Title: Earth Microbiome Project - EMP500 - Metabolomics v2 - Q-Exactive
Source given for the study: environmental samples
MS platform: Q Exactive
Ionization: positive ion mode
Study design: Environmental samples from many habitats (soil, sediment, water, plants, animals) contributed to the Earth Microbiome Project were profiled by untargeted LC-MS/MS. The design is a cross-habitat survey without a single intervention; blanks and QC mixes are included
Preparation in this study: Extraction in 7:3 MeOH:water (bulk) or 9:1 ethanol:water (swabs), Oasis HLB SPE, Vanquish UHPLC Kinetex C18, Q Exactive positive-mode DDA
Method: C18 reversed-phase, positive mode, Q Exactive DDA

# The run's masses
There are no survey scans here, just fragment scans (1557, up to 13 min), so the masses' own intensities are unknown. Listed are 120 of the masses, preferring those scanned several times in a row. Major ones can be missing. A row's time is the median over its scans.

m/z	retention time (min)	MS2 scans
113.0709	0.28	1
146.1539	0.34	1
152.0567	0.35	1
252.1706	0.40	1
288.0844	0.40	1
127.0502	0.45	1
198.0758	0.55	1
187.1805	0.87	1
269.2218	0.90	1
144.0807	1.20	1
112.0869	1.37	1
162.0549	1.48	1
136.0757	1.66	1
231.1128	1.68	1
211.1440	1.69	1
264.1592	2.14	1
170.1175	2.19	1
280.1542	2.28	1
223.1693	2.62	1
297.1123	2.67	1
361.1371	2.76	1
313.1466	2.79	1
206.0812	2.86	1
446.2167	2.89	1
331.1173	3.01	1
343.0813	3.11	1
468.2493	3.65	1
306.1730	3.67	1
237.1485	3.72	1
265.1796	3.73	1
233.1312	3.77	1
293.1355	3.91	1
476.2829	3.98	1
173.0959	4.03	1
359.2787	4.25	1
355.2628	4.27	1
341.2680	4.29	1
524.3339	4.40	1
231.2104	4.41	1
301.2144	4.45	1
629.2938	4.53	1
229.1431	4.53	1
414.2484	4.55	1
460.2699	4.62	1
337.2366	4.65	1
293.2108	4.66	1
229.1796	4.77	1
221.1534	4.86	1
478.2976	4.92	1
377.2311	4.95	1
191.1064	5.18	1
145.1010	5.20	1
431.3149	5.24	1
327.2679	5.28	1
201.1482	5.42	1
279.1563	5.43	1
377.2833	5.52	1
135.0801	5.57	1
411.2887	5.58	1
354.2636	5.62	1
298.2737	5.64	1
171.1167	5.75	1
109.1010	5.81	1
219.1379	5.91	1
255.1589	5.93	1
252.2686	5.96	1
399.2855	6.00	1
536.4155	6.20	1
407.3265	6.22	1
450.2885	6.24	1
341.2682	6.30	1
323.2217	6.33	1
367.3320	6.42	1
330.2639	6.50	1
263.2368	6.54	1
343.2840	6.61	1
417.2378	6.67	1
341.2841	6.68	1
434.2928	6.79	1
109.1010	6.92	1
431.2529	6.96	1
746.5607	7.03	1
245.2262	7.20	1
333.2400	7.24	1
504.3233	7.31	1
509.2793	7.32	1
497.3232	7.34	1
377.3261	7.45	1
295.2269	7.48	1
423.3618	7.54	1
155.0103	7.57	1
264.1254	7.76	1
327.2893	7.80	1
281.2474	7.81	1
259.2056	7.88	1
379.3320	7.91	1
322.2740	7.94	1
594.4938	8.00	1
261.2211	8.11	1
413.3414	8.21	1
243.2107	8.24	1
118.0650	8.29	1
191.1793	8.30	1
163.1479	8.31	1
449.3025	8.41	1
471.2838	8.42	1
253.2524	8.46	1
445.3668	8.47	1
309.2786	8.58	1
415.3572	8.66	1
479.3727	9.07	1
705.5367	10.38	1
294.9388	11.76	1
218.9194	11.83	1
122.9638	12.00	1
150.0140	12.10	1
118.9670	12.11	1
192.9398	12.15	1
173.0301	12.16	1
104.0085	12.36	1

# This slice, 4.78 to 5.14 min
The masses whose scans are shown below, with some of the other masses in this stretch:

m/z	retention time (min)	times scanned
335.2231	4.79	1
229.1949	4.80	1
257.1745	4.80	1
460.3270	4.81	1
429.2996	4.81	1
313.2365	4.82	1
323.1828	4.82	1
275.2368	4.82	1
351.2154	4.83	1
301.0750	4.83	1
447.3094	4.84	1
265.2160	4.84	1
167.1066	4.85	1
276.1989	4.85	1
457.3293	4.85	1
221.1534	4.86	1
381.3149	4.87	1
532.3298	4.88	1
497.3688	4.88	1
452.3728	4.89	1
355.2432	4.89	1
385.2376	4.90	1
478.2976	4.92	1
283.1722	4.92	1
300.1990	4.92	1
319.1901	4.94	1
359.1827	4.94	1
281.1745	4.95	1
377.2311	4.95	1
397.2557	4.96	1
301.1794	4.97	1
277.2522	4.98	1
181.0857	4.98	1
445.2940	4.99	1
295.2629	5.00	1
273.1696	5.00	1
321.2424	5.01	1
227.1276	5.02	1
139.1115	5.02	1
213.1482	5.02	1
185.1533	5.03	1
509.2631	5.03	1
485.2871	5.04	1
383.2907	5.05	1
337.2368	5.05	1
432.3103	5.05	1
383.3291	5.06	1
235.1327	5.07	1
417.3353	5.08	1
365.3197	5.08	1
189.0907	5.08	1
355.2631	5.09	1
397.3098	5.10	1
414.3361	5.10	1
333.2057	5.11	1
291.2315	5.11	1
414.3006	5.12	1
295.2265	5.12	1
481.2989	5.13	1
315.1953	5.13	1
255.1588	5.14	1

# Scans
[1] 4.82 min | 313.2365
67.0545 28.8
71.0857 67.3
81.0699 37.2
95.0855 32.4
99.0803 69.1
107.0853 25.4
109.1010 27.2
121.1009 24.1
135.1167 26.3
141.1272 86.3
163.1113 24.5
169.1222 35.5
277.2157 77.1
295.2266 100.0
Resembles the [M+H]+ spectrum of FA 18:2;O (m/z 297.2424); the precursor differs by +O. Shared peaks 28, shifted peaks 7. Formula C18H32O4, [M+H]+. Reads as an extra oxygen (hydroxylated or oxidized form). The scaffold is a hypothesis.
Peaks: 295.2266 = C18H31O3+; 277.2157 = C18H29O2+; 169.1222 = C10H17O2+; 163.1113 = C11H15O+; 135.1167 = C10H15+; 109.1010 = C8H13+; 107.0853 = C8H11+; 99.0803 = C6H11O+; 95.0855 = C7H11+; 81.0699 = C6H9+; 71.0857 = C5H11+; 67.0545 = C5H7+

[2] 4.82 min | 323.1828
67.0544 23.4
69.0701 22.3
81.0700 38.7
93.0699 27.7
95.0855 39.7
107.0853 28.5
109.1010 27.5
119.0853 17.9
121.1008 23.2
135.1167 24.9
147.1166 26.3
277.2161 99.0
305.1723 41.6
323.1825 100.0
Tentative composition C16H28NaO5+. Another ion of the same compound would help confirm this. Confidence 0.58.
Peaks: 323.1825 = C16H28NaO5+ precursor; 305.1723 = C16H26NaO4+; 147.1166 = C11H15+; 135.1167 = C10H15+; 119.0853 = C9H11+; 109.1010 = C8H13+; 107.0853 = C8H11+; 95.0855 = C7H11+; 93.0699 = C7H9+; 81.0700 = C6H9+; 69.0701 = C5H9+; 67.0544 = C5H7+

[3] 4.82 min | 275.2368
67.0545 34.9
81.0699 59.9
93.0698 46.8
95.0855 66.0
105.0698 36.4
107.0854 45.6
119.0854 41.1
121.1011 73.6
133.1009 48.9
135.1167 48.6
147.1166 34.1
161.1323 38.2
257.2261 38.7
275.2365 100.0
Ion formula C19H31O+; adduct and structure open. Confidence 1.00.
Peaks: 275.2365 = C19H31O+ precursor; 257.2261 = C19H29+; 161.1323 = C12H17+; 147.1166 = C11H15+; 135.1167 = C10H15+; 133.1009 = C10H13+; 119.0854 = C9H11+; 107.0854 = C8H11+; 105.0698 = C8H9+; 95.0855 = C7H11+; 93.0698 = C7H9+; 81.0699 = C6H9+; 67.0545 = C5H7+

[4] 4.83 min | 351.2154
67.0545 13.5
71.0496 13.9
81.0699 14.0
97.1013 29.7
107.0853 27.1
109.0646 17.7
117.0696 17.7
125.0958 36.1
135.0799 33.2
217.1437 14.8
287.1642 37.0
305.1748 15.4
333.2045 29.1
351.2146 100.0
Tentative composition C20H31O5+. Confidence 0.78.
Peaks: 351.2146 = C20H31O5+ precursor; 305.1748 = C18H25O4+; 287.1642 = C18H23O3+; 217.1437 = C11H21O4+; 135.0799 = C9H11O+; 125.0958 = C8H13O+; 117.0696 = C9H9+; 109.0646 = C7H9O+; 107.0853 = C8H11+; 97.1013 = C7H13+; 81.0699 = C6H9+; 71.0496 = C4H7O+; 67.0545 = C5H7+

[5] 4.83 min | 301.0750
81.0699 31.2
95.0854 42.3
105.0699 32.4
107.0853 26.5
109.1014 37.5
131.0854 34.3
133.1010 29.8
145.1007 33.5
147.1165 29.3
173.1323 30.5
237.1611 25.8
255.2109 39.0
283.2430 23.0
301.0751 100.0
Tentative composition C18H15NaOP+. Another ion of the same compound would help confirm this.

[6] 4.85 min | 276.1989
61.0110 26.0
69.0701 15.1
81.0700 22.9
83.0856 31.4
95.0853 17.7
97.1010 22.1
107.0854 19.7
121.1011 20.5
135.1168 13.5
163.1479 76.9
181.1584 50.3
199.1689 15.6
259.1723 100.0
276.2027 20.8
Ion C14H30NO2S+; neutral C14H29NO2S, RDBE 1; structure open.
Peaks: 259.1723 = C14H27O2S+; 199.1689 = C12H23O2+; 181.1584 = C12H21O+; 163.1479 = C12H19+; 135.1168 = C10H15+; 107.0854 = C8H11+; 97.1010 = C7H13+; 95.0853 = C7H11+; 83.0856 = C6H11+; 81.0700 = C6H9+; 69.0701 = C5H9+; 61.0110 = C2H5S+

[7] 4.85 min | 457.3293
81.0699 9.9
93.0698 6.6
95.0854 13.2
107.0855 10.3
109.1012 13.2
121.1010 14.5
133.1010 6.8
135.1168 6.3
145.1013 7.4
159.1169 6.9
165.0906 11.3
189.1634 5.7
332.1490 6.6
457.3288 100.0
Tentative composition C29H45O4+. This scan alone may not settle the call. Confidence 0.64.
Peaks: 457.3288 = C29H45O4+ precursor; 189.1634 = C14H21+; 165.0906 = C10H13O2+; 159.1169 = C12H15+; 145.1013 = C11H13+; 135.1168 = C10H15+; 133.1010 = C10H13+; 109.1012 = C8H13+; 107.0855 = C8H11+; 95.0854 = C7H11+; 93.0698 = C7H9+; 81.0699 = C6H9+

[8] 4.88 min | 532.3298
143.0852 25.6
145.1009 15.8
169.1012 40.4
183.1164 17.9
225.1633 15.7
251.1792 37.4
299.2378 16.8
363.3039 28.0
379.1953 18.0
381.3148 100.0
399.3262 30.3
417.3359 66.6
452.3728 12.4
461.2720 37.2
Tentative composition C27H50NO7S+.

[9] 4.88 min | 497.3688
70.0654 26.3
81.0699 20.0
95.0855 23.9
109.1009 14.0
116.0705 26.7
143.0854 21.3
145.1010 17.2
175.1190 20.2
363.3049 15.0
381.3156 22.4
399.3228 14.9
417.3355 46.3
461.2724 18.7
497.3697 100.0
Tentative composition C26H49N4O5+. Confidence 0.67.
Peaks: 497.3697 = C26H49N4O5+ precursor; 417.3355 = C25H43N3O2+•; 399.3228 = C22H43N2O4+; 175.1190 = C6H15N4O2+; 145.1010 = C11H13+; 143.0854 = C11H11+; 116.0705 = C5H10NO2+; 109.1009 = C8H13+; 95.0855 = C7H11+; 81.0699 = C6H9+; 70.0654 = C4H8N+

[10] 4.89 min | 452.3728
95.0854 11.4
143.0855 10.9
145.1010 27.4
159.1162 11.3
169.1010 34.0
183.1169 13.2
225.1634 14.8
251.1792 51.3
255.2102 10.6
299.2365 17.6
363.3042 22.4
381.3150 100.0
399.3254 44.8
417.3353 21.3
Likely formula C27H46O4 ([M+NH4]+, ion C27H50NO4+). Confidence 0.88. Class: Steroids and steroid derivatives.
Candidates for C27H46O4 [M+NH4]+, with the chance of each: CC(CO)CCCC(C)C1CCC2C3C(O)C=C4CC(O)CCC4(C)C3CC(O)C12C: 8%; 5-Cholestene-3beta,7alpha,12alpha,25-tetrol, CC(CCCC(C)(C)O)C1CCC2C3C(O)C=C4CC(O)CCC4(C)C3CC(O)C12C: 5%; none of these: 87%
Peaks: 417.3353 = C27H45O3+; 399.3254 = C27H43O2+; 381.3150 = C27H41O+; 363.3042 = C27H39+; 225.1634 = C17H21+; 183.1169 = C14H15+; 169.1010 = C13H13+; 159.1162 = C12H15+; 145.1010 = C11H13+; 143.0855 = C11H11+; 95.0854 = C7H11+

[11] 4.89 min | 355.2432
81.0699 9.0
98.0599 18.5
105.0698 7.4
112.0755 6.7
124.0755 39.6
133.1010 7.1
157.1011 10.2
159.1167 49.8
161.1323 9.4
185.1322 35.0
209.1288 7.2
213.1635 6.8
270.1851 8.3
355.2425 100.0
Low-mass fragments fit 159.1167 C12H15+, 157.1011 C12H13+, 133.1010 C10H13+, 124.0755 C7H10NO+, 112.0755 C6H10NO+, 105.0698 C8H9+, 98.0599 C5H8NO+, 81.0699 C6H9+. Formula: undetermined. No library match.

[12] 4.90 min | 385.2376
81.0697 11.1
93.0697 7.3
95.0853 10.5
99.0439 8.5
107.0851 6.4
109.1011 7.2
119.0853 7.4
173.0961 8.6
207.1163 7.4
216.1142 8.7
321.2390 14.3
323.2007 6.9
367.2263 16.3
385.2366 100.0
Ion formula C24H33O4+; adduct and structure open. Confidence 0.99.
Peaks: 385.2366 = C24H33O4+ precursor; 367.2263 = C24H31O3+; 323.2007 = C22H27O2+; 216.1142 = C14H16O2+•; 207.1163 = C16H15+; 173.0961 = C12H13O+; 119.0853 = C9H11+; 109.1011 = C8H13+; 107.0851 = C8H11+; 99.0439 = C5H7O2+; 95.0853 = C7H11+; 93.0697 = C7H9+; 81.0697 = C6H9+

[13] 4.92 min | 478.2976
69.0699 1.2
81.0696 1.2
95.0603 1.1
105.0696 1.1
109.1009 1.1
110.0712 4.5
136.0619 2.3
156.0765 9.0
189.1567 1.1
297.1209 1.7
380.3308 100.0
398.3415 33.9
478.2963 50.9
Tentative composition C27H44NO4S+. This scan alone may not settle the call. Confidence 0.78.
Peaks: 478.2963 = C27H44NO4S+ precursor; 398.3415 = C27H44NO+; 380.3308 = C27H42N+

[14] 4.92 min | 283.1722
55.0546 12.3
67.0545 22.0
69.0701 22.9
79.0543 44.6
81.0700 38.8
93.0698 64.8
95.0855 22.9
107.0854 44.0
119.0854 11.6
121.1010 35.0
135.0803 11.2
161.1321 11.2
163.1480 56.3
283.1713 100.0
Ion formula C16H27O2S+; adduct and structure open. Another ion of the same compound would help confirm this. Confidence 0.92.
Peaks: 283.1713 = C16H27O2S+ precursor; 163.1480 = C12H19+; 161.1321 = C12H17+; 135.0803 = C9H11O+; 119.0854 = C9H11+; 107.0854 = C8H11+; 95.0855 = C7H11+; 93.0698 = C7H9+; 81.0700 = C6H9+; 79.0543 = C6H7+; 69.0701 = C5H9+; 67.0545 = C5H7+; 55.0546 = C4H7+

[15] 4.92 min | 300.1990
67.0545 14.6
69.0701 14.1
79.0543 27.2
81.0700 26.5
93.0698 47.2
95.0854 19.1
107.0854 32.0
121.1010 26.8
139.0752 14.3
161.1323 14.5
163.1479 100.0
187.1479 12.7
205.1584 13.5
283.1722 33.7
Ion formula C16H30NO2S+; adduct and structure open. Confidence 0.93.
Peaks: 283.1722 = C16H27O2S+; 205.1584 = C14H21O+; 187.1479 = C14H19+; 163.1479 = C12H19+; 161.1323 = C12H17+; 139.0752 = C8H11O2+; 107.0854 = C8H11+; 95.0854 = C7H11+; 93.0698 = C7H9+; 81.0700 = C6H9+; 79.0543 = C6H7+; 69.0701 = C5H9+; 67.0545 = C5H7+

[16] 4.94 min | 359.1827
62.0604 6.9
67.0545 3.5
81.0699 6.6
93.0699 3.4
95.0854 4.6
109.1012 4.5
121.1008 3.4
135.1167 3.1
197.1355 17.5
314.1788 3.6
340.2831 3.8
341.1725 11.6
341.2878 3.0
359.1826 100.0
Tentative composition C19H28NaO5+. Confidence 0.53.
Peaks: 359.1826 = C19H28NaO5+ precursor; 341.1725 = C19H26NaO4+; 135.1167 = C10H15+; 109.1012 = C8H13+; 95.0854 = C7H11+; 93.0699 = C7H9+; 81.0699 = C6H9+; 67.0545 = C5H7+

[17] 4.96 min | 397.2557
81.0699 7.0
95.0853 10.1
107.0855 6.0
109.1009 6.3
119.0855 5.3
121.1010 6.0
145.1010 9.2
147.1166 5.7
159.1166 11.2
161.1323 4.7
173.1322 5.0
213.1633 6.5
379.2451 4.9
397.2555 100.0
Neutral losses: H2O to 379.2451. Low-mass fragments fit 173.1322 C13H17+, 161.1323 C12H17+, 159.1166 C12H15+, 147.1166 C11H15+, 145.1010 C11H13+, 119.0855 C9H11+, 109.1009 C8H13+, 107.0855 C8H11+, 95.0853 C7H11+, 81.0699 C6H9+. Candidate ion formulas, none certain: C20H38NaO6+, score 0.25; C26H37OS+, score 0.20. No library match.

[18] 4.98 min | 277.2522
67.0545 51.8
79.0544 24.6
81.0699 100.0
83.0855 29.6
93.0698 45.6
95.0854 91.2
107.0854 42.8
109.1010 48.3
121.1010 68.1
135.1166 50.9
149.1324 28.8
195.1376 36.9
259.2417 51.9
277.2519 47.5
Ion formula C19H33O+; adduct and structure open. Confidence 1.00.
Peaks: 277.2519 = C19H33O+ precursor; 259.2417 = C19H31+; 149.1324 = C11H17+; 135.1166 = C10H15+; 109.1010 = C8H13+; 107.0854 = C8H11+; 95.0854 = C7H11+; 93.0698 = C7H9+; 83.0855 = C6H11+; 81.0699 = C6H9+; 79.0544 = C6H7+; 67.0545 = C5H7+

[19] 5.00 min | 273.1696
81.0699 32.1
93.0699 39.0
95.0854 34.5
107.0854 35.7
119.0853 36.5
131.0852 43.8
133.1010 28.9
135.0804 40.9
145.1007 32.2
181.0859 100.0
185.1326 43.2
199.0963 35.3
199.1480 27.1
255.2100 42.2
Tentative composition C14H25O5+. Confidence 0.53.
Candidates for C14H24O5 [M+H]+, with the chance of each: COC1OOC12C(CCO)CCCC2CCC(C)=O: 7%; COC(=O)CC1C2OC(C)C1C(C)(CO)C2(C)CO: 6%; none of these: 87%
Peaks: 199.0963 = C10H15O4+; 145.1007 = C11H13+; 135.0804 = C9H11O+; 133.1010 = C10H13+; 131.0852 = C10H11+; 119.0853 = C9H11+; 107.0854 = C8H11+; 95.0854 = C7H11+; 93.0699 = C7H9+; 81.0699 = C6H9+

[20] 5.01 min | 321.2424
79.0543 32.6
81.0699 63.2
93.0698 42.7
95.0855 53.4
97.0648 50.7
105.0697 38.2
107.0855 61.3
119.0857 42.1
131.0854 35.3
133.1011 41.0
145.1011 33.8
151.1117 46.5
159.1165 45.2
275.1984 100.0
Ion formula C20H33O3+; adduct and structure open. Confidence 1.00.
Peaks: 159.1165 = C12H15+; 151.1117 = C10H15O+; 145.1011 = C11H13+; 133.1011 = C10H13+; 131.0854 = C10H11+; 119.0857 = C9H11+; 107.0855 = C8H11+; 105.0697 = C8H9+; 97.0648 = C6H9O+; 95.0855 = C7H11+; 93.0698 = C7H9+; 81.0699 = C6H9+; 79.0543 = C6H7+

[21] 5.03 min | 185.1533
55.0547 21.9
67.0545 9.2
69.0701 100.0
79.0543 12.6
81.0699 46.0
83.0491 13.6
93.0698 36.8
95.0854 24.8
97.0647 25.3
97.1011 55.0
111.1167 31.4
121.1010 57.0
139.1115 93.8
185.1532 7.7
Level 3: related to the [M+H]+ ion of Allyl hexanoate, C=CCOC(=O)CCCCC, with +C2H4 (+28.0313 Da). 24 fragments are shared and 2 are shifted. Formula C11H20O2, [M+H]+.
Peaks: 185.1532 = C11H21O2+ precursor; 139.1115 = C9H15O+; 111.1167 = C8H15+; 97.1011 = C7H13+; 97.0647 = C6H9O+; 95.0854 = C7H11+; 93.0698 = C7H9+; 83.0491 = C5H7O+; 81.0699 = C6H9+; 79.0543 = C6H7+; 69.0701 = C5H9+; 67.0545 = C5H7+; 55.0547 = C4H7+

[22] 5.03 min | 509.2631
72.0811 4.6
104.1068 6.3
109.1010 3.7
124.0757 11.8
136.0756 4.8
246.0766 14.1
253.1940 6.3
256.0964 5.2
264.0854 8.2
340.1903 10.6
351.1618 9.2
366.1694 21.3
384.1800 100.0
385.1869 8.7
Low-mass fragments fit 124.0757 C7H10NO+, 104.1068 C5H14NO+. Formula: undetermined. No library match.

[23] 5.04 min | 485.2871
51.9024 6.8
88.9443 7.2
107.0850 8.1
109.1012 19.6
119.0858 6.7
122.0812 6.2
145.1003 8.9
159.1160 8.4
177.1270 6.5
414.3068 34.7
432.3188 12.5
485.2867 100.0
Tentative composition C27H42NaO6+. Another ion of the same compound would help confirm this.

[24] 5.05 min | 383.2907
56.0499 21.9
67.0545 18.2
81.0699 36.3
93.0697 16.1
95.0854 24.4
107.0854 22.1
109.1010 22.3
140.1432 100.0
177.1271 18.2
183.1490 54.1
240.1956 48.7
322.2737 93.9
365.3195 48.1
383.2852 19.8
Candidate ion formulas, none certain: C21H39N2O4+, score 0.51. Top candidate: [M+H]+ of C21H38N2O4. Under C21H39N2O4+: assigned product ions: 322.2737 C20H36NO2+, 240.1956 C14H26NO2+, 183.1490 C10H19N2O+, 177.1271 C12H17O+, 140.1432 C9H18N+, 109.1010 C8H13+, 107.0854 C8H11+, 95.0854 C7H11+, 93.0697 C7H9+, 81.0699 C6H9+, 67.0545 C5H7+, 56.0499 C3H6N+. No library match.

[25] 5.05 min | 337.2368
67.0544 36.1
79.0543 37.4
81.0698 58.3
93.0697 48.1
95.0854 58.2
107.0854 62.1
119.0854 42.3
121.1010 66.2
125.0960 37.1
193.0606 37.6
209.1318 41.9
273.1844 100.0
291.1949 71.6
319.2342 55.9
Likely formula C20H32O4 ([M+H]+, ion C20H33O4+). Confidence 0.70.
Peaks: 291.1949 = C18H27O3+; 273.1844 = C18H25O2+; 125.0960 = C8H13O+; 119.0854 = C9H11+; 107.0854 = C8H11+; 95.0854 = C7H11+; 93.0697 = C7H9+; 81.0698 = C6H9+; 79.0543 = C6H7+; 67.0544 = C5H7+

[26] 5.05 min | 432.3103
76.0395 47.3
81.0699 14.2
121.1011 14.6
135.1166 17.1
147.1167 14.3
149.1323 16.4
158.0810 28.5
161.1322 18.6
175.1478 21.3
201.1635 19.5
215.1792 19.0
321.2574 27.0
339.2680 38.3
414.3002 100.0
Level 2: Glycoursodeoxycholic acid | C26H43NO5 | [M+H-H2O]+ | CC(CCC(=O)NCC(=O)O)C1CCC2C3C(O)CC4CC(O)CCC4(C)C3CCC12C. Class: Lipids and lipid-like molecules > Steroids and steroid derivatives.
Peaks: 414.3002 = C26H40NO3+; 339.2680 = C24H35O+; 321.2574 = C24H33+; 215.1792 = C16H23+; 201.1635 = C15H21+; 175.1478 = C13H19+; 161.1322 = C12H17+; 158.0810 = C7H12NO3+ (piece *C(C)CCC(=O)NCC(=O)O); 149.1323 = C11H17+; 147.1167 = C11H15+; 135.1166 = C10H15+; 81.0699 = C6H9+; 76.0395 = C2H6NO2+

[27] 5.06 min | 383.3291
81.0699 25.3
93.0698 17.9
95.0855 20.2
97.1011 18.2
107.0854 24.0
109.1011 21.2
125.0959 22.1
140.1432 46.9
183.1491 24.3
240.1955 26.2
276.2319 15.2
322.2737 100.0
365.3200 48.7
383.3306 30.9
Ion formula C27H43O+; adduct and structure open. This scan alone may not settle the call. Confidence 0.93.
Candidates, with the chance of each: CC(C=CC=C(C)C1CCC2C3CCC4CCCCC4(C)C3CCC12C)=CO as [M+H]+: 6%; CC(C)C(=O)CCC(C)C1CCC2C3=CCC4CC(O)CCC4(C)C3CCC21C as [M+H-H2O]+: 4%; 24S,25-dihydroxycholesterol, CC(CCC(O)C(C)(C)O)C1CCC2C3CC=C4CC(O)CCC4(C)C3CCC12C as [M+H-2H2O]+: 4%; zymosterone, CC(C)=CCCC(C)C1CCC2C3=C(CCC21C)C1(C)CCC(=O)CC1CC3 as [M+H]+: 4%; none of these: 82%
Peaks: 383.3306 = C27H43O+ precursor; 365.3200 = C27H41+; 125.0959 = C8H13O+; 109.1011 = C8H13+; 107.0854 = C8H11+; 97.1011 = C7H13+; 95.0855 = C7H11+; 93.0698 = C7H9+; 81.0699 = C6H9+

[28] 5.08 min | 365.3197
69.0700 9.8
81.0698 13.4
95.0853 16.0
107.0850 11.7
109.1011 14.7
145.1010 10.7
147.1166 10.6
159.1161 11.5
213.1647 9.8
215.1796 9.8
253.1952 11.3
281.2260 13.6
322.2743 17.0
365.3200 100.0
Ion formula C27H41+; adduct and structure open. Confidence 0.99. Class: Steroids and steroid derivatives.
Peaks: 365.3200 = C27H41+ precursor; 281.2260 = C21H29+; 253.1952 = C19H25+; 215.1796 = C16H23+; 159.1161 = C12H15+; 147.1166 = C11H15+; 145.1010 = C11H13+; 109.1011 = C8H13+; 107.0850 = C8H11+; 95.0853 = C7H11+; 81.0698 = C6H9+; 69.0700 = C5H9+

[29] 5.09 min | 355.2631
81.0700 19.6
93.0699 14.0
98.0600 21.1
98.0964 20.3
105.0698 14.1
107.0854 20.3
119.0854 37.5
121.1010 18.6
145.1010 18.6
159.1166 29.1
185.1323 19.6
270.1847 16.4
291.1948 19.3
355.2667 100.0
Low-mass fragments fit 159.1166 C12H15+, 145.1010 C11H13+, 119.0854 C9H11+, 107.0854 C8H11+, 105.0698 C8H9+, 98.0964 C6H12N+, 98.0600 C5H8NO+, 93.0699 C7H9+, 81.0700 C6H9+. Formula: undetermined. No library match.

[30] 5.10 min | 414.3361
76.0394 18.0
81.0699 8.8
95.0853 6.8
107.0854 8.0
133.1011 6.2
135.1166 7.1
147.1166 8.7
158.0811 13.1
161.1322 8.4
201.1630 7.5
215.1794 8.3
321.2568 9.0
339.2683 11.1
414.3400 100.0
Low-mass fragments fit 161.1322 C12H17+, 158.0811 C7H12NO3+, 147.1166 C11H15+, 135.1166 C10H15+, 133.1011 C10H13+, 107.0854 C8H11+, 95.0853 C7H11+, 81.0699 C6H9+, 76.0394 C2H6NO2+. Formula: undetermined. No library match.

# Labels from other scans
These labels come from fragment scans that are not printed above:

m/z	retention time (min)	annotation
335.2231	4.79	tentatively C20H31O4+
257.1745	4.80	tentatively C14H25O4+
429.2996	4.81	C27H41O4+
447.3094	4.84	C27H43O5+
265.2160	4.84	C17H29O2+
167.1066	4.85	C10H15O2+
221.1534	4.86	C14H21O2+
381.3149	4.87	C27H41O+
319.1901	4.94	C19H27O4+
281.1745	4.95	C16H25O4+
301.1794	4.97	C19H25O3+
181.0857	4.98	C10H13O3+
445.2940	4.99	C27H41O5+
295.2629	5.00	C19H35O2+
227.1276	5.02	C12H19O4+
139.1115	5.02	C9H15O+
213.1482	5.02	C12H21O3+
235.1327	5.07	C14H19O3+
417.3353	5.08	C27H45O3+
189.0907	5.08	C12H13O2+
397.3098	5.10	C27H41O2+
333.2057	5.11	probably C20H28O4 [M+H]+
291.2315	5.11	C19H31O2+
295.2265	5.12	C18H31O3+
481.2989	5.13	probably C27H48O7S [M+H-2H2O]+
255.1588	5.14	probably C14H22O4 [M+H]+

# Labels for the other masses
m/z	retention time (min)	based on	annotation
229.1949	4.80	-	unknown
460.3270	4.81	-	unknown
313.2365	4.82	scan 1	probably C18H32O4 [M+H]+
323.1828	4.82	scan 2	tentatively C16H28NaO5+
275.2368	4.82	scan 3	C19H31O+
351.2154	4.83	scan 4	tentatively C20H31O5+
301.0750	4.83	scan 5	tentatively C18H15NaOP+
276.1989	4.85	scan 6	C14H30NO2S+
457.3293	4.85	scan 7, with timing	tentatively C29H45O4+, though it may just be [M+Na]+ of the molecule that gives 452.3728 (C27H46O4)
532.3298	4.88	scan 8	tentatively C27H50NO7S+
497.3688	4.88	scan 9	tentatively C26H49N4O5+
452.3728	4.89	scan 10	probably C27H46O4 [M+NH4]+
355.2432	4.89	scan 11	unknown
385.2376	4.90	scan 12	C24H33O4+
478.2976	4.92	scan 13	tentatively C27H44NO4S+
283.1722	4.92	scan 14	probably C16H27O2S+
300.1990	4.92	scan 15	C16H30NO2S+
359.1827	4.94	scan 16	tentatively C19H28NaO5+
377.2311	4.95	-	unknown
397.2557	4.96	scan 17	unknown
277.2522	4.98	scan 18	C19H33O+
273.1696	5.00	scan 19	tentatively C14H25O5+
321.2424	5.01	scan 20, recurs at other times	C20H33O3+ (perhaps background, or a peak's tail)
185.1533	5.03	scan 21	probably C11H20O2 [M+H]+
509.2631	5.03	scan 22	unknown
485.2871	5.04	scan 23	tentatively C27H42NaO6+
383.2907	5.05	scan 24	unknown
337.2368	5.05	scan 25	probably C20H32O4 [M+H]+
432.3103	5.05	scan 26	putatively Glycoursodeoxycholic acid, C26H43NO5 [M+H-H2O]+
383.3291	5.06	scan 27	probably C27H43O+
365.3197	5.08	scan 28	C27H41+
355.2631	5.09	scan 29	unknown
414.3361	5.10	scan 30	unknown
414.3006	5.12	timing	probably [M+H-2H2O]+ of the molecule that gives 432.3103 (putatively Glycoursodeoxycholic acid)
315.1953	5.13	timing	probably [M+H-H2O]+ of the molecule that gives 333.2057 (C20H28O4)

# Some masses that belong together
- At 5.05 min, 2 masses probably come from one molecule, putatively Glycoursodeoxycholic acid (C26H43NO5): 432.3103 [M+H-H2O]+ and 414.3006 [M+H-2H2O]+.
- At 5.11 min, 2 masses probably come from one molecule, C20H28O4: 333.2057 [M+H]+ and 315.1953 [M+H-H2O]+.